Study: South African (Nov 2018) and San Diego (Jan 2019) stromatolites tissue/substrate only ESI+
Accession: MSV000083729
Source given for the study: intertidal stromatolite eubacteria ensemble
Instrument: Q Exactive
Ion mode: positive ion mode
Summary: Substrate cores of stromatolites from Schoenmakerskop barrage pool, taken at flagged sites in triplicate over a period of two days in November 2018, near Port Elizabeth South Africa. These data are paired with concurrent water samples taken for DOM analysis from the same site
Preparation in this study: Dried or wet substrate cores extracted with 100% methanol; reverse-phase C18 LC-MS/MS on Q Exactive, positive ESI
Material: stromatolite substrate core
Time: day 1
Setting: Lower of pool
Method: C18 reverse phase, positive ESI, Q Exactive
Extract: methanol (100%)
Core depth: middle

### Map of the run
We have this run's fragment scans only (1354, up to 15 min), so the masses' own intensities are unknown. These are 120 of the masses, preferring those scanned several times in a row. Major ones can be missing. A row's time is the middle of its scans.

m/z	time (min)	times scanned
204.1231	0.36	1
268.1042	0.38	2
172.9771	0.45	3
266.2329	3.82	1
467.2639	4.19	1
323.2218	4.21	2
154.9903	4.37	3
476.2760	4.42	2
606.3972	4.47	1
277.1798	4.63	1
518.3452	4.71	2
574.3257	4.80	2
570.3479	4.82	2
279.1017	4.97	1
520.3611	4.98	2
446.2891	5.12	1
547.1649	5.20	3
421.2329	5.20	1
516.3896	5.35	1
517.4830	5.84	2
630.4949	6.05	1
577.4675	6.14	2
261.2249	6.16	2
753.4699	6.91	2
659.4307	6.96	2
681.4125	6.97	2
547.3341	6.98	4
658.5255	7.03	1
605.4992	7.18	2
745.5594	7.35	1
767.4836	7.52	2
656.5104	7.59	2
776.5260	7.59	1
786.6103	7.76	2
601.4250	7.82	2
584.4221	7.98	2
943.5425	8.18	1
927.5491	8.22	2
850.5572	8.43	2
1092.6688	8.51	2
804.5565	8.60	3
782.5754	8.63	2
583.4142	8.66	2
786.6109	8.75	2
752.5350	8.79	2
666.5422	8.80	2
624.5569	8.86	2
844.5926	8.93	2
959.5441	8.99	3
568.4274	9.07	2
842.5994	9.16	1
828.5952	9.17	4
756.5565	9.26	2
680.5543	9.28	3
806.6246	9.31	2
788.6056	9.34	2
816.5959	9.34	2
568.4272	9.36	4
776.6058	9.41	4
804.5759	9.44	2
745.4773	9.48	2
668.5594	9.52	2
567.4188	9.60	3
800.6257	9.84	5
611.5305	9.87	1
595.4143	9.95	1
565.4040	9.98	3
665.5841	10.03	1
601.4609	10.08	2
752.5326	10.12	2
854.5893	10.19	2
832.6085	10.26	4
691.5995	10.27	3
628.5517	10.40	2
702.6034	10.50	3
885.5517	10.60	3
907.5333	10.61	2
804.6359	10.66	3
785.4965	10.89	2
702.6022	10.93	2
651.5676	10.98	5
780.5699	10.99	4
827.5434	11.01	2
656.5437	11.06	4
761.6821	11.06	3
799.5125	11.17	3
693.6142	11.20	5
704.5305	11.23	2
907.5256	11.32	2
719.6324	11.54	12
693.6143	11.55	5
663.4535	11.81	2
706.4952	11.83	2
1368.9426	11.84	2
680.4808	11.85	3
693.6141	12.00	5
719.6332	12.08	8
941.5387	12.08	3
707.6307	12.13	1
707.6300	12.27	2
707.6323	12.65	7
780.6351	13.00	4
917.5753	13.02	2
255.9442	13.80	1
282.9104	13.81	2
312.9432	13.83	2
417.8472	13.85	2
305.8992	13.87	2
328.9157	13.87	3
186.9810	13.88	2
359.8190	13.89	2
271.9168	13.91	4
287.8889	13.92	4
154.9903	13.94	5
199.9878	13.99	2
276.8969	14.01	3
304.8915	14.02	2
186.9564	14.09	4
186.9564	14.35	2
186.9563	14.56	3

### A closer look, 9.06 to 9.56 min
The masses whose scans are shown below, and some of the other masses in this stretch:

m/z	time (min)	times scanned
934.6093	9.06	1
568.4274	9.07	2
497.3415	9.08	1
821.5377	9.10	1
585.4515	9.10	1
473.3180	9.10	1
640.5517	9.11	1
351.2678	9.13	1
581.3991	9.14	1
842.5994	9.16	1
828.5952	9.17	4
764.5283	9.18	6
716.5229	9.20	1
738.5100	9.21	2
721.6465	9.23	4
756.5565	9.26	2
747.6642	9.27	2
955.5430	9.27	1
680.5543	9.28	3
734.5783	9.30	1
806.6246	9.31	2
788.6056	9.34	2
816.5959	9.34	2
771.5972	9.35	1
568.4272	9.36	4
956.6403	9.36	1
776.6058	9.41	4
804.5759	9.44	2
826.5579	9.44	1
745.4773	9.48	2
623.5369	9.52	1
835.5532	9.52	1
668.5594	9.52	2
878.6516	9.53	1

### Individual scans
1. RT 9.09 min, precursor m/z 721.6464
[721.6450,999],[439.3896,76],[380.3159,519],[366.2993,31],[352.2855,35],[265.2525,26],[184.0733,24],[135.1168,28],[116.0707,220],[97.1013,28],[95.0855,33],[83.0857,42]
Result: Small ions: 135.1168 C10H15+, 116.0707 C5H10NO2+, 97.1013 C7H13+, 95.0855 C7H11+, 83.0857 C6H11+. Ranked ion formulas (unconfirmed): C44H85N2O5+ 0.17.

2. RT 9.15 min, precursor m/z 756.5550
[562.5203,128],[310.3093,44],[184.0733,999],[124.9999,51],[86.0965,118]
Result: PC 34:3, C42H78NO8P, [M+H]+; phosphatidylcholine by its class-specific fragments.
Assigned peaks: 562.5203: C36H68NO3+ | 310.3093: C20H40NO+ | 184.0733: C5H15NO4P+ | 124.9999: C2H6O4P+ | 86.0965: C5H12N+

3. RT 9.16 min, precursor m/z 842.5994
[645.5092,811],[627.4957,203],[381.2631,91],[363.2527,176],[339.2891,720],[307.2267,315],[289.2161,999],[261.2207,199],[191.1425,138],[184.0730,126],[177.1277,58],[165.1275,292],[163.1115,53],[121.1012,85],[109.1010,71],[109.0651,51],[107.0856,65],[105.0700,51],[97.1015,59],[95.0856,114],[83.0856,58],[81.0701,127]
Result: Small ions: 121.1012 C9H13+, 109.1010 C8H13+, 109.0651 C7H9O+, 107.0856 C8H11+, 105.0700 C8H9+, 97.1015 C7H13+, 95.0856 C7H11+, 83.0856 C6H11+, 81.0701 C6H9+.

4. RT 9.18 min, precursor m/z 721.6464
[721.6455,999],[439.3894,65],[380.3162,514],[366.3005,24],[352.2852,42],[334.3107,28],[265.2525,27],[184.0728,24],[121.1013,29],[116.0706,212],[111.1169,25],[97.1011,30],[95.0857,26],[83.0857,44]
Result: Small ions: 121.1013 C9H13+, 116.0706 C5H10NO2+, 97.1011 C7H13+, 95.0857 C7H11+, 83.0857 C6H11+. Ranked ion formulas (unconfirmed): C44H85N2O5+ 0.19.

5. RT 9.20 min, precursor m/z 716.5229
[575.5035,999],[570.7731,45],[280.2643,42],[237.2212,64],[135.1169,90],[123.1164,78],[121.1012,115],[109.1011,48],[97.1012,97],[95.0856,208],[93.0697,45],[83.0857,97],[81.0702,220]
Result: Fragments are those of a phosphatidylethanolamine. Mass fits PE 34:2, C39H74NO8P, as [M+H]+.
Assigned peaks: 575.5035: C37H67O4+ | 280.2643: C18H34NO+ | 237.2212: C16H29O+ | 135.1169: C10H15+ | 123.1164: C9H15+ | 121.1012: C9H13+ | 109.1011: C8H13+ | 97.1012: C7H13+ | 95.0856: C7H11+ | 93.0697: C7H9+ | 83.0857: C6H11+ | 81.0702: C6H9+

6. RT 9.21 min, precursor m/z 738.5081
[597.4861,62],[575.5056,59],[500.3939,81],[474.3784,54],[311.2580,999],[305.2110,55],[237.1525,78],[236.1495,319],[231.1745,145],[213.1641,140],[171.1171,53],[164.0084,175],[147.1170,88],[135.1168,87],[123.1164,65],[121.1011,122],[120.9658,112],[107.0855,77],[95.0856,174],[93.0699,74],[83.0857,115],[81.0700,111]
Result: Comes out with scan 5, and the two masses fit one molecule, C39H74NO8P, as [M+H]+ there and [M+Na]+ here. Going by this scan only: Small ions: 171.1171 C13H15+, 147.1170 C11H15+, 135.1168 C10H15+, 123.1164 C9H15+, 121.1011 C9H13+, 107.0855 C8H11+, 95.0856 C7H11+, 93.0699 C7H9+, 83.0857 C6H11+, 81.0700 C6H9+. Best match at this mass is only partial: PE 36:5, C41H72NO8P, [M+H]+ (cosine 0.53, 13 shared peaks).

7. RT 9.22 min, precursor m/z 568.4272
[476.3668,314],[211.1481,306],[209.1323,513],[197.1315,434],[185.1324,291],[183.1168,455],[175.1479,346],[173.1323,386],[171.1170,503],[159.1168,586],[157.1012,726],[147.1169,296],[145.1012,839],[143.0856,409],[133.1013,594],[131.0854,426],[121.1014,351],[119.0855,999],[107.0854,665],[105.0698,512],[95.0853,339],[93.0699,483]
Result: Small ions: 173.1323 C13H17+, 171.1170 C13H15+, 159.1168 C12H15+, 157.1012 C12H13+, 147.1169 C11H15+, 145.1012 C11H13+, 143.0856 C11H11+, 133.1013 C10H13+, 131.0854 C10H11+, 121.1014 C9H13+, 119.0855 C9H11+, 107.0854 C8H11+, 105.0698 C8H9+, 95.0853 C7H11+, 93.0699 C7H9+. Ranked ion formulas (unconfirmed): C36H59NO2P+ 0.09.

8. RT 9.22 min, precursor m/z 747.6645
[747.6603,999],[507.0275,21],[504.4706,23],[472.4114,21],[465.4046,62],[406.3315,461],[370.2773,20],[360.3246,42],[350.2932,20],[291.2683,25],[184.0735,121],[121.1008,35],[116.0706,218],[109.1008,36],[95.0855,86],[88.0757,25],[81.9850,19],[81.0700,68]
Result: Small ions: 121.1008 C9H13+, 116.0706 C5H10NO2+, 109.1008 C8H13+, 95.0855 C7H11+, 88.0757 C4H10NO+, 81.0700 C6H9+.

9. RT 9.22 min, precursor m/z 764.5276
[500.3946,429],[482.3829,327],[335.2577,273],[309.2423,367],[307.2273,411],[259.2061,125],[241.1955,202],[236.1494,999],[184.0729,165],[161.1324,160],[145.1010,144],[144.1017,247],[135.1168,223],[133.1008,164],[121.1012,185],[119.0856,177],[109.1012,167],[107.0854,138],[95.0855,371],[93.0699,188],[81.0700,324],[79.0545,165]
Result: Level 4: C43H74NO10+.
Assigned peaks: 500.3946: C28H54NO6+ | 482.3829: C28H52NO5+ | 335.2577: C21H35O3+ | 309.2423: C19H33O3+ | 307.2273: C19H31O3+ | 259.2061: C18H27O+ | 241.1955: C18H25+ | 236.1494: C10H22NO5+ | 161.1324: C12H17+ | 145.1010: C11H13+ | 144.1017: C7H14NO2+ | 135.1168: C10H15+ | 133.1008: C10H13+ | 121.1012: C9H13+ | 119.0856: C9H11+ | 109.1012: C8H13+ | 107.0854: C8H11+ | 95.0855: C7H11+ | 93.0699: C7H9+ | 81.0700: C6H9+ | 79.0545: C6H7+

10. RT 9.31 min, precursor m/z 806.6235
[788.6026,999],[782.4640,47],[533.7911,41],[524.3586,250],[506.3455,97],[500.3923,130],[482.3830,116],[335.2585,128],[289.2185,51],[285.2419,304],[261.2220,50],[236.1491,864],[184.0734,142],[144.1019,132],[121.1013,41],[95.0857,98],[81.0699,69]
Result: Small ions: 95.0857 C7H11+, 81.0699 C6H9+.

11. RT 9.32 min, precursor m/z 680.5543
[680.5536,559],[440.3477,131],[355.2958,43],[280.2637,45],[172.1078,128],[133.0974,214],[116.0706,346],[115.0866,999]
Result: Tentative composition C39H74N3O6+. (p = 0.58).
Assigned peaks: 680.5536: C39H74N3O6+ (precursor) | 440.3477: C24H46N3O4+ | 355.2958: C20H39N2O3+ | 280.2637: C18H34NO+ | 172.1078: C7H14N3O2+ | 133.0974: C5H13N2O2+ | 116.0706: C5H10NO2+ | 115.0866: C5H11N2O+

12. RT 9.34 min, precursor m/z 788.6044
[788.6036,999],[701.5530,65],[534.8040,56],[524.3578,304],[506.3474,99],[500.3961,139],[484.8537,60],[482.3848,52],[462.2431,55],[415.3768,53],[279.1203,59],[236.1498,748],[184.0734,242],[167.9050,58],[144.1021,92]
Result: Tentative composition C44H85NO8P+. The selected precursor is its M+2 isotope peak. (p = 0.61)

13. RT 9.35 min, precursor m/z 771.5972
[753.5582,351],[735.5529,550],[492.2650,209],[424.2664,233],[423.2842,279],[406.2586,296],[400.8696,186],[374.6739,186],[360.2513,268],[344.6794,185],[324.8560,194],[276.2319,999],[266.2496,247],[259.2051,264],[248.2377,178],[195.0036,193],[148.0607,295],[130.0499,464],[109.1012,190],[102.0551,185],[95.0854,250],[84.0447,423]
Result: Small ions: 130.0499 C5H8NO3+, 109.1012 C8H13+, 102.0551 C4H8NO2+, 95.0854 C7H11+, 84.0447 C4H6NO+. Often a marker: 84.0447 (glutamate or glutamine fragment); isomers are possible.

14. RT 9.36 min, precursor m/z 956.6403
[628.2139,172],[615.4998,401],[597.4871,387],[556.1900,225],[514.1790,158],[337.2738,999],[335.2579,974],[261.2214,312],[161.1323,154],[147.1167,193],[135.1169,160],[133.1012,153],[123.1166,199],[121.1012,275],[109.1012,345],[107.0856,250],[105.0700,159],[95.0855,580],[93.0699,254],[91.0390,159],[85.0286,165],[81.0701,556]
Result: Small ions: 161.1323 C12H17+, 147.1167 C11H15+, 135.1169 C10H15+, 133.1012 C10H13+, 123.1166 C9H15+, 121.1012 C9H13+, 109.1012 C8H13+, 107.0856 C8H11+, 105.0700 C8H9+, 95.0855 C7H11+, 93.0699 C7H9+, 91.0390 C3H7O3+, 85.0286 C4H5O2+, 81.0701 C6H9+.

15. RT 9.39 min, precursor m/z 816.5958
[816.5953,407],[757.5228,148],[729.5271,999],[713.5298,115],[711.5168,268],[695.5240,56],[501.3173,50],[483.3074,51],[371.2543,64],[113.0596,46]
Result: Neutral losses: C3H9N to 757.5228. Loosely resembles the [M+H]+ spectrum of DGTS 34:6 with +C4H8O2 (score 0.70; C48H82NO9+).

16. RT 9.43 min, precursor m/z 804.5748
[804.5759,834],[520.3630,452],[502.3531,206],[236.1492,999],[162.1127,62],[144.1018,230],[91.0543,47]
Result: Level 3: DGTS 40:10 | C50H77NO7 | [M+H]+.
Assigned peaks: 804.5759: C50H78NO7+ (precursor) | 520.3630: C30H50NO6+ | 502.3531: C30H48NO5+ | 236.1492: C10H22NO5+ | 162.1127: C7H16NO3+ | 144.1018: C7H14NO2+ | 91.0543: C7H7+

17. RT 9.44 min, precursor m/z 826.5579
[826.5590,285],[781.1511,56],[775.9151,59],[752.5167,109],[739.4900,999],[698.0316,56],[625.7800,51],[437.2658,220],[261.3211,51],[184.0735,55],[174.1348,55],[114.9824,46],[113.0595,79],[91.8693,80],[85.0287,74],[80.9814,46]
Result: Appears at about the same time as scan 16, and the two masses fit one molecule, C50H77NO7, as [M+H]+ there and [M+Na]+ here. So this ion is probably C50H77NNaO7+.
Assigned peaks: 826.5590: C50H77NNaO7+ (precursor) | 437.2658: C26H38NaO4+ | 113.0595: C6H9O2+ | 85.0287: C4H5O2+

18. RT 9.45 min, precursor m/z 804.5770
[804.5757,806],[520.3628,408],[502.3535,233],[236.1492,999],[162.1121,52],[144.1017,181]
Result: [M+H]+ of DGTS 40:10, C50H77NO7 (rule-based lipid annotation).
Assigned peaks: 804.5757: C50H78NO7+ (precursor) | 520.3628: C30H50NO6+ | 502.3535: C30H48NO5+ | 236.1492: C10H22NO5+ | 162.1121: C7H16NO3+ | 144.1017: C7H14NO2+

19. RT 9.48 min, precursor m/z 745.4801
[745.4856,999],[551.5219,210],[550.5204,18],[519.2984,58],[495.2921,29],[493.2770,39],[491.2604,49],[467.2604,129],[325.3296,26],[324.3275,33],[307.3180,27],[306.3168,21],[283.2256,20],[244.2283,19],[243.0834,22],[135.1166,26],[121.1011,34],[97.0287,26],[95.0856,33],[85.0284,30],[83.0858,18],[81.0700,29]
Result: Small ions: 135.1166 C10H15+, 121.1011 C9H13+, 97.0287 C5H5O2+, 95.0856 C7H11+, 85.0284 C4H5O2+, 83.0858 C6H11+, 81.0700 C6H9+.

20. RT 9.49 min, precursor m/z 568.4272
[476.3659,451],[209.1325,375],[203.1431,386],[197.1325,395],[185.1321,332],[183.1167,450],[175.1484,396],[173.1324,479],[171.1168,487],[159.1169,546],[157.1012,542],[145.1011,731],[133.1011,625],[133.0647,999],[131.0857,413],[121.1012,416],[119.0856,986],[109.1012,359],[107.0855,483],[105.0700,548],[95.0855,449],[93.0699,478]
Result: Small ions: 173.1324 C13H17+, 171.1168 C13H15+, 159.1169 C12H15+, 157.1012 C12H13+, 145.1011 C11H13+, 133.1011 C10H13+, 131.0857 C10H11+, 121.1012 C9H13+, 119.0856 C9H11+, 109.1012 C8H13+, 107.0855 C8H11+, 105.0700 C8H9+, 95.0855 C7H11+, 93.0699 C7H9+. Ranked ion formulas (unconfirmed): C36H59NO2P+ 0.09.

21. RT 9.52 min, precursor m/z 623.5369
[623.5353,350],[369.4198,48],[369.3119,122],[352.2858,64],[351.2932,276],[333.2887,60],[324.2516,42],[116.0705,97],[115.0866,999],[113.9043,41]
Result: C37H71N2O5+; most likely C37H70N2O5 as [M+H]+. No structure assigned. (p = 0.95). Class: Carboxylic acids and derivatives.
Assigned peaks: 623.5353: C37H71N2O5+ (precursor) | 369.4198: C24H53N2+ | 369.3119: C21H41N2O3+ | 352.2858: C21H38NO3+ | 333.2887: C21H37N2O+ | 324.2516: C19H34NO3+ | 116.0705: C5H10NO2+ | 115.0866: C5H11N2O+

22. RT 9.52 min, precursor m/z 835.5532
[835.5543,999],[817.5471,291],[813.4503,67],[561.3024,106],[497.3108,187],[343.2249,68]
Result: Tentative composition C52H76NaO7+. This ion alone may not settle the call.

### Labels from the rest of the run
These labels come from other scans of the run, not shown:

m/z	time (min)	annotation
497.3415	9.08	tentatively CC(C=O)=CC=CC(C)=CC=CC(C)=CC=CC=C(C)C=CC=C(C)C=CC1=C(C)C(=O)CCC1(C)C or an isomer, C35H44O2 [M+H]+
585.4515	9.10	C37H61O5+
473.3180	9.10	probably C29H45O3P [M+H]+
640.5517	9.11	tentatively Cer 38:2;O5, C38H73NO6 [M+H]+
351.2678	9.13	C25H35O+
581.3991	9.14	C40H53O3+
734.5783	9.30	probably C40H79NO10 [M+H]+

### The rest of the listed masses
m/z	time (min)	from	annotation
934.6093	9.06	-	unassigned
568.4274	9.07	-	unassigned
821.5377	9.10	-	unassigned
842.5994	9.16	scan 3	unassigned
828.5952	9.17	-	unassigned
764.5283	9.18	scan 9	C43H74NO10+
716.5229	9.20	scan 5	PE 34:2, C39H74NO8P [M+H]+
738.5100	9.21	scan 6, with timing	probably [M+Na]+ of the molecule that gives 716.5229 (PE 34:2)
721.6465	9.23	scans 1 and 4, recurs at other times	unassigned (perhaps background, or a peak's tail)
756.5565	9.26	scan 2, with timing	PC 34:3, C42H78NO8P [M+H]+, though it may just be [M+Na]+ of the molecule that gives 734.5783 (C40H79NO10)
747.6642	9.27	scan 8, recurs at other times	unassigned (perhaps background, or a peak's tail)
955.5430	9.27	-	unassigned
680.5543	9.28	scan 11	tentatively C39H74N3O6+
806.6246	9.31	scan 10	unassigned
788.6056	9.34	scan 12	perhaps an isotope peak of C44H85NO8P+
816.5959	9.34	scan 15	unassigned
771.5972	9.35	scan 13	unassigned
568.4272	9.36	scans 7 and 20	unassigned
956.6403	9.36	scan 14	unassigned
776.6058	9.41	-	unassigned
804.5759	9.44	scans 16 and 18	DGTS 40:10, C50H77NO7 [M+H]+
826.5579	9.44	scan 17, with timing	probably [M+Na]+ of the molecule that gives 804.5759 (DGTS 40:10)
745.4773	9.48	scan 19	unassigned
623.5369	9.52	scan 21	probably C37H70N2O5 [M+H]+
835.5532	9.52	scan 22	tentatively C52H76NaO7+
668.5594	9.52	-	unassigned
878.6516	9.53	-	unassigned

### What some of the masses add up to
- At 9.20 min, 2 masses probably come from one molecule, PE 34:2 (C39H74NO8P): 716.5229 [M+H]+ and 738.5100 [M+Na]+.
- At 9.44 min, 2 masses probably come from one molecule, DGTS 40:10 (C50H77NO7): 804.5759 [M+H]+ and 826.5579 [M+Na]+.